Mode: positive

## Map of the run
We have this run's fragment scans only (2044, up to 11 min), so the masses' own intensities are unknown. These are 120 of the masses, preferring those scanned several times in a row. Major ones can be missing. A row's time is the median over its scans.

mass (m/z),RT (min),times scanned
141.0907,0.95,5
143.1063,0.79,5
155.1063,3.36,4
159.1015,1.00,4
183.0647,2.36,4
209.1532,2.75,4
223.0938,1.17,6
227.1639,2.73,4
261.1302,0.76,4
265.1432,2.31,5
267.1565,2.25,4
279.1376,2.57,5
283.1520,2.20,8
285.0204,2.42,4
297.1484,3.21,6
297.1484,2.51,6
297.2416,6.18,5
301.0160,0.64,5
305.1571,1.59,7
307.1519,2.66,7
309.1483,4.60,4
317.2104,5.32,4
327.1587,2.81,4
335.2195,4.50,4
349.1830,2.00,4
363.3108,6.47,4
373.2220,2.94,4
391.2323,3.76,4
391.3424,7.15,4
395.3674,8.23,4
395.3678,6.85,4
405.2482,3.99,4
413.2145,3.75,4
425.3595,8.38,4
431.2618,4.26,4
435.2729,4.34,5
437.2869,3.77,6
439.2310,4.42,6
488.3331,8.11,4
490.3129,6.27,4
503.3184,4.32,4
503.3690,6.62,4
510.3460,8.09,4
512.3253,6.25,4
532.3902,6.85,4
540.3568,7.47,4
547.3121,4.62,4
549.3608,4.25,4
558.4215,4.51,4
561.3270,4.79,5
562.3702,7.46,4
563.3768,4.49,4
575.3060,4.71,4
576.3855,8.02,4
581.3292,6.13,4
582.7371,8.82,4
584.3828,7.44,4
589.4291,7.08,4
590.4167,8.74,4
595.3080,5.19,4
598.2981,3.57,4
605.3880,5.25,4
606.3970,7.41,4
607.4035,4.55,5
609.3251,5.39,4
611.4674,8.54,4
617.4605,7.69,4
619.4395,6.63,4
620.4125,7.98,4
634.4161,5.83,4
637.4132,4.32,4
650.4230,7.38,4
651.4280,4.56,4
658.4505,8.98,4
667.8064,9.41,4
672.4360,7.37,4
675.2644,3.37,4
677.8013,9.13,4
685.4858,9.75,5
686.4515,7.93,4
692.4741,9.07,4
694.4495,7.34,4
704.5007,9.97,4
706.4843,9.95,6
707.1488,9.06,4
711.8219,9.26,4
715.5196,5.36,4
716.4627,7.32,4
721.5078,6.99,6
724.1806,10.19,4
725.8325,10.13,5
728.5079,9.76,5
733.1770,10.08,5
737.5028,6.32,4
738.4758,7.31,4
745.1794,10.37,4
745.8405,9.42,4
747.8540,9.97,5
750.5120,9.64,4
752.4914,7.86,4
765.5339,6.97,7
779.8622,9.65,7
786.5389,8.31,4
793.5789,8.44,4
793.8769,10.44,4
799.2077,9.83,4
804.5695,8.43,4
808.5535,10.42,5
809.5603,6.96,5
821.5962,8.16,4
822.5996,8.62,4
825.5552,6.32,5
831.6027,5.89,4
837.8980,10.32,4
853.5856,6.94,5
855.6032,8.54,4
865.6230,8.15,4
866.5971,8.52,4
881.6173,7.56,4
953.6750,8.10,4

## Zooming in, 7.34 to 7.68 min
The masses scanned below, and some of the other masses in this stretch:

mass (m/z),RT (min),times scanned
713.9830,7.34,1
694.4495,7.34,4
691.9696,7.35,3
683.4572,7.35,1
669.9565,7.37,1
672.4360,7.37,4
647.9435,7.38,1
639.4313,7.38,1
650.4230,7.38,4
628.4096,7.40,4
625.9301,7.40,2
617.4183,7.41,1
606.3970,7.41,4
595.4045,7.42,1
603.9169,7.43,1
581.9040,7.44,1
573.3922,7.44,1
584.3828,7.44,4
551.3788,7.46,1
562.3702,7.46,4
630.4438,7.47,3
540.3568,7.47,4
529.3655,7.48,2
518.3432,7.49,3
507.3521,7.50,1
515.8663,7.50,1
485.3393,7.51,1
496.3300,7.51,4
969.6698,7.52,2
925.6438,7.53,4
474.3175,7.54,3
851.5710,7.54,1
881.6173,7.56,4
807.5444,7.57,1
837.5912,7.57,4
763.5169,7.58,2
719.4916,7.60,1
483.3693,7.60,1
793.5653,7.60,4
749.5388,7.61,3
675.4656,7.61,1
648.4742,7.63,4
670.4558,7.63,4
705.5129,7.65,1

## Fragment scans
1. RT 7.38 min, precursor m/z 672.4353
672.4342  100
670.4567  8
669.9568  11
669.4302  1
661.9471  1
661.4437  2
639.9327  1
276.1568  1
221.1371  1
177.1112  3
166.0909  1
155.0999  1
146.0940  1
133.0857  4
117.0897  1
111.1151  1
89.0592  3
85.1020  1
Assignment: Small ions: 133.0857 C6H13O3+, 89.0592 C4H9O2+.

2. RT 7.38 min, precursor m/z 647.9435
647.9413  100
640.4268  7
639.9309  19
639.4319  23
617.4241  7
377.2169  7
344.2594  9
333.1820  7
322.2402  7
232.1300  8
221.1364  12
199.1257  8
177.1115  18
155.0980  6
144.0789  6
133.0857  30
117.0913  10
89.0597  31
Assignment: Small ions: 133.0857 C6H13O3+, 117.0913 C6H13O2+, 89.0597 C4H9O2+.

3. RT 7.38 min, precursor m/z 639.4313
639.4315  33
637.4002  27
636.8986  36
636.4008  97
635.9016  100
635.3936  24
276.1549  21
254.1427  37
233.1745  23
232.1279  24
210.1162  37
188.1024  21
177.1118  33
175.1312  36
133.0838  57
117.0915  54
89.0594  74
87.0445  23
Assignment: Small ions: 117.0915 C6H13O2+, 89.0594 C4H9O2+, 87.0445 C4H7O2+.

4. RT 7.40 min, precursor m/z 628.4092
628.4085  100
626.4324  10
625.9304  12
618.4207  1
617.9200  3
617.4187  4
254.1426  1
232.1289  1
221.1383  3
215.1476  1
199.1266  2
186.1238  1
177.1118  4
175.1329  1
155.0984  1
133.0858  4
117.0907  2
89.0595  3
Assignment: Tentative composition C30H62NO10S+. A better scan would help confirm this.

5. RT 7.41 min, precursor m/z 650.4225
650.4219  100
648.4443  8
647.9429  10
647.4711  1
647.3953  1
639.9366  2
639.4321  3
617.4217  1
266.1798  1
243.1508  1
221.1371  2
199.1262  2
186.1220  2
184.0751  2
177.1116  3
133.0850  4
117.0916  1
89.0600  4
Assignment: Small ions: 117.0916 C6H13O2+, 89.0600 C4H9O2+.

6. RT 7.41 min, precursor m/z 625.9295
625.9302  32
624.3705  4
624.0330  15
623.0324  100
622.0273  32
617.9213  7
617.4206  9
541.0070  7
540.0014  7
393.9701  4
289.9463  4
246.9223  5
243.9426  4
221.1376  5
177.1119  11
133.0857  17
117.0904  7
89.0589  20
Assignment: Small ions: 133.0857 C6H13O3+, 89.0589 C4H9O2+.

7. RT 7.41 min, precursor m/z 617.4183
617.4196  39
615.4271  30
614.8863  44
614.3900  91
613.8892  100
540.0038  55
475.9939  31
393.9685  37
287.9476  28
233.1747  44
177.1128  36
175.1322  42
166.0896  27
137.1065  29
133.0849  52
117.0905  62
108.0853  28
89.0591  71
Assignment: Small ions: 137.1065 C8H13N2+, 89.0591 C4H9O2+.

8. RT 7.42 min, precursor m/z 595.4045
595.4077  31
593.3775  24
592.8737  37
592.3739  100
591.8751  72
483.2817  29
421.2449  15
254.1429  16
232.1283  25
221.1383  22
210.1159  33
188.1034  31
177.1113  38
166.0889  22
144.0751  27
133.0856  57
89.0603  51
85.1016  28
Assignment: Small ions: 133.0856 C6H13O3+, 85.1016 C6H13+.

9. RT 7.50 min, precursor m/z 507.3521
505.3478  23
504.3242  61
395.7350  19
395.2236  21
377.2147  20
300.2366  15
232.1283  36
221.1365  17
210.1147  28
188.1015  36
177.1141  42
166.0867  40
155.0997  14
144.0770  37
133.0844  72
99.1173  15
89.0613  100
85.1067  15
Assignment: Small ions: 166.0867 C9H12NO2+, 99.1173 C7H15+.

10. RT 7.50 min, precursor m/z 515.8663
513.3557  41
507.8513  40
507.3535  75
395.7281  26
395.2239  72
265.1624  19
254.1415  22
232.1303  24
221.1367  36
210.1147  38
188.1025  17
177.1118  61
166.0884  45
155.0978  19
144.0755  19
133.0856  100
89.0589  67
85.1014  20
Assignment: Small ions: 133.0856 C6H13O3+, 89.0589 C4H9O2+, 85.1014 C6H13+.

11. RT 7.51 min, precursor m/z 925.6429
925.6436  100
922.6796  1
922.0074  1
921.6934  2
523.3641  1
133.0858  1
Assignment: Tentative composition C46H94NaO16+. Another ion of the same compound would help confirm this.

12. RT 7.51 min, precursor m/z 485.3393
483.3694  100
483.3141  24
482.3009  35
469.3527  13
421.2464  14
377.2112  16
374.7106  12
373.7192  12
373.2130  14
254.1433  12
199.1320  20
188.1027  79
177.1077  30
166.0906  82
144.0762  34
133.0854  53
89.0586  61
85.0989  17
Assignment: Small ions: 144.0762 C5H10N3O2+.

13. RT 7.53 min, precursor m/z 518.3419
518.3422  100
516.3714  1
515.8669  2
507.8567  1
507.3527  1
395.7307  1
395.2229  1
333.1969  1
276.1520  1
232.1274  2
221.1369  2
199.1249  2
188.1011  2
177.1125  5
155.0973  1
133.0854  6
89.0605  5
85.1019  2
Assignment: No confident match or formula.

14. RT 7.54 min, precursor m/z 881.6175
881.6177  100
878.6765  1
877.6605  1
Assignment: Tentative composition C44H90NaO15+. Another ion of the same compound would help confirm this.

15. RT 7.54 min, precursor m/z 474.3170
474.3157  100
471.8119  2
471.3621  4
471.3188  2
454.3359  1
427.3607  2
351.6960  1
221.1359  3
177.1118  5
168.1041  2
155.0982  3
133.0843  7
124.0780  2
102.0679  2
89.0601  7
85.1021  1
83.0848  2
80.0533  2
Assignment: Small ions: 89.0601 C4H9O2+, 83.0848 C6H11+.

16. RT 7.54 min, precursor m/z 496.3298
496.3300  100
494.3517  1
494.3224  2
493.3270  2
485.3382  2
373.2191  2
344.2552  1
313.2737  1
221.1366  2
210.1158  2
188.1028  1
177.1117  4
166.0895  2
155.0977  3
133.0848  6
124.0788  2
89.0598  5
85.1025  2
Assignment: Small ions: 89.0598 C4H9O2+.

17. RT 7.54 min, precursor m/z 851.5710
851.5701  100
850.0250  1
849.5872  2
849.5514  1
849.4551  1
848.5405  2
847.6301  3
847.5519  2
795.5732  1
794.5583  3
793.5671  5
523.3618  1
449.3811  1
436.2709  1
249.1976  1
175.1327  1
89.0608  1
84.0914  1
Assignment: No annotation.

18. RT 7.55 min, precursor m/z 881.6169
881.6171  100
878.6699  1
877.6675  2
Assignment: Composition C44H90NaO15+; not identified further. Another ion of the same compound would help confirm this.

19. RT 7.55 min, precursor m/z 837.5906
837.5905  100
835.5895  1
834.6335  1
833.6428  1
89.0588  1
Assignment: Tentative composition C42H86NaO14+. Another ion of the same compound would help confirm this.

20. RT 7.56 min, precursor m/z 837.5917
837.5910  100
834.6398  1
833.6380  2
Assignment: Tentative composition C42H86NaO14+. Another ion of the same compound would help confirm this.

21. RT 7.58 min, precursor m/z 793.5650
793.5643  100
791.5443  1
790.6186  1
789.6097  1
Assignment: Tentative composition C40H82NaO13+. Another ion of the same compound would help confirm this.

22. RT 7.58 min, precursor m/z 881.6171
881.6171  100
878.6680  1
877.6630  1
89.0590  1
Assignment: Tentative composition C44H90NaO15+. Another ion of the same compound would help confirm this.

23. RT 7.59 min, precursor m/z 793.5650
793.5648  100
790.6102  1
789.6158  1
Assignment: Tentative composition C40H82NaO13+. Another ion of the same compound would help confirm this.

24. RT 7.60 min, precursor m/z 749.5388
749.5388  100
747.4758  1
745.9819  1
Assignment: Tentative composition C38H78NaO12+. Another ion of the same compound would help confirm this.

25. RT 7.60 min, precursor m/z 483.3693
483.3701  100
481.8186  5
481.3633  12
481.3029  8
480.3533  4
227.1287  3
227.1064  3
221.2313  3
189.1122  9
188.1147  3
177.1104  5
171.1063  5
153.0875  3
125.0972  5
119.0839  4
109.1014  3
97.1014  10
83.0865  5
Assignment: Small ions: 109.1014 C8H13+, 97.1014 C7H13+.

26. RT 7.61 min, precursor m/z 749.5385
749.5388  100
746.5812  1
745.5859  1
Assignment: Tentative composition C38H78NaO12+. Another ion of the same compound would help confirm this.

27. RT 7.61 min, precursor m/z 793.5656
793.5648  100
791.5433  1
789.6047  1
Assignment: Tentative composition C40H82NaO13+. Another ion of the same compound would help confirm this.

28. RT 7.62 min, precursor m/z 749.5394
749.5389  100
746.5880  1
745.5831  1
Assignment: Tentative composition C38H78NaO12+. Another ion of the same compound would help confirm this.

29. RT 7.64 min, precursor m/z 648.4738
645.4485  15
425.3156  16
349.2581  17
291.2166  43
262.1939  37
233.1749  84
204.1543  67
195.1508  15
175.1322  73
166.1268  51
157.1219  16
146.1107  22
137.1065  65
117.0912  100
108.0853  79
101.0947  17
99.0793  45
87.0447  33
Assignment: Small ions: 157.1219 C9H17O2+, 137.1065 C8H13N2+, 117.0912 C6H13O2+.

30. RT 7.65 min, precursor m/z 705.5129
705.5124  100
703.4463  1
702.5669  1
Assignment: Tentative composition C36H74NaO11+. Another ion of the same compound would help confirm this.

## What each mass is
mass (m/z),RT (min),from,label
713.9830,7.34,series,"probably an ethoxylated polymer, in a series 44.026 Da apart in neutral mass"
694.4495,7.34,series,"probably an ethoxylated polymer, in a series 44.026 Da apart in neutral mass"
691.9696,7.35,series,"probably an ethoxylated polymer, in a series 44.026 Da apart in neutral mass"
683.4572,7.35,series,"probably an ethoxylated polymer, in a series 44.026 Da apart in neutral mass"
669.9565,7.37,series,"probably an ethoxylated polymer, in a series 44.026 Da apart in neutral mass"
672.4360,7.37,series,"probably an ethoxylated polymer, in a series 44.026 Da apart in neutral mass"
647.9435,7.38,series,"probably an ethoxylated polymer, in a series 44.026 Da apart in neutral mass"
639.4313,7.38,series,"probably an ethoxylated polymer, in a series 44.026 Da apart in neutral mass"
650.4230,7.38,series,"probably an ethoxylated polymer, in a series 44.026 Da apart in neutral mass"
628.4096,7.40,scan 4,"tentatively C30H62NO10S+, in a PEG-type series, so probably a contaminant"
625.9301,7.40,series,"probably an ethoxylated polymer, in a series 44.026 Da apart in neutral mass"
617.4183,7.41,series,"probably an ethoxylated polymer, in a series 44.026 Da apart in neutral mass"
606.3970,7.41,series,"probably an ethoxylated polymer, in a series 44.026 Da apart in neutral mass"
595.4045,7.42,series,"probably an ethoxylated polymer, in a series 44.026 Da apart in neutral mass"
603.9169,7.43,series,"probably an ethoxylated polymer, in a series 44.026 Da apart in neutral mass"
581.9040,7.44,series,"probably an ethoxylated polymer, in a series 44.026 Da apart in neutral mass"
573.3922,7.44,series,"probably an ethoxylated polymer, in a series 44.026 Da apart in neutral mass"
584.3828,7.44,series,"probably an ethoxylated polymer, in a series 44.026 Da apart in neutral mass"
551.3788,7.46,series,"probably an ethoxylated polymer, in a series 44.026 Da apart in neutral mass"
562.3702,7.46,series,"probably an ethoxylated polymer, in a series 44.026 Da apart in neutral mass"
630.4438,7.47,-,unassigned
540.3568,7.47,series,"probably an ethoxylated polymer, in a series 44.026 Da apart in neutral mass"
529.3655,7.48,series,"probably an ethoxylated polymer, in a series 44.026 Da apart in neutral mass"
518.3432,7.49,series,"probably an ethoxylated polymer, in a series 44.026 Da apart in neutral mass"
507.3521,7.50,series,"probably an ethoxylated polymer, in a series 44.026 Da apart in neutral mass"
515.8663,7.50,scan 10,unassigned
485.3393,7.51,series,"probably an ethoxylated polymer, in a series 44.026 Da apart in neutral mass"
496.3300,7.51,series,"probably an ethoxylated polymer, in a series 44.026 Da apart in neutral mass"
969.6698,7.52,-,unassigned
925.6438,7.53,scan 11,tentatively C46H94NaO16+
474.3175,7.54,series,"probably an ethoxylated polymer, in a series 44.026 Da apart in neutral mass"
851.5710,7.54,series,"probably an ethoxylated polymer, in a series 44.026 Da apart in neutral mass"
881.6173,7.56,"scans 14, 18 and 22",tentatively C44H90NaO15+
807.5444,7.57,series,"probably an ethoxylated polymer, in a series 44.026 Da apart in neutral mass"
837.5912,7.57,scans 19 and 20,tentatively C42H86NaO14+
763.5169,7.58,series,"probably an ethoxylated polymer, in a series 44.026 Da apart in neutral mass"
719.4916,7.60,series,"probably an ethoxylated polymer, in a series 44.026 Da apart in neutral mass"
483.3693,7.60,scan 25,unassigned
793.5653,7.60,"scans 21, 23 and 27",tentatively C40H82NaO13+
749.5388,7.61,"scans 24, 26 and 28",tentatively C38H78NaO12+
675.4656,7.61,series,"probably an ethoxylated polymer, in a series 44.026 Da apart in neutral mass"
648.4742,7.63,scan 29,unassigned
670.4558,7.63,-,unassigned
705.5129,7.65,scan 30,tentatively C36H74NaO11+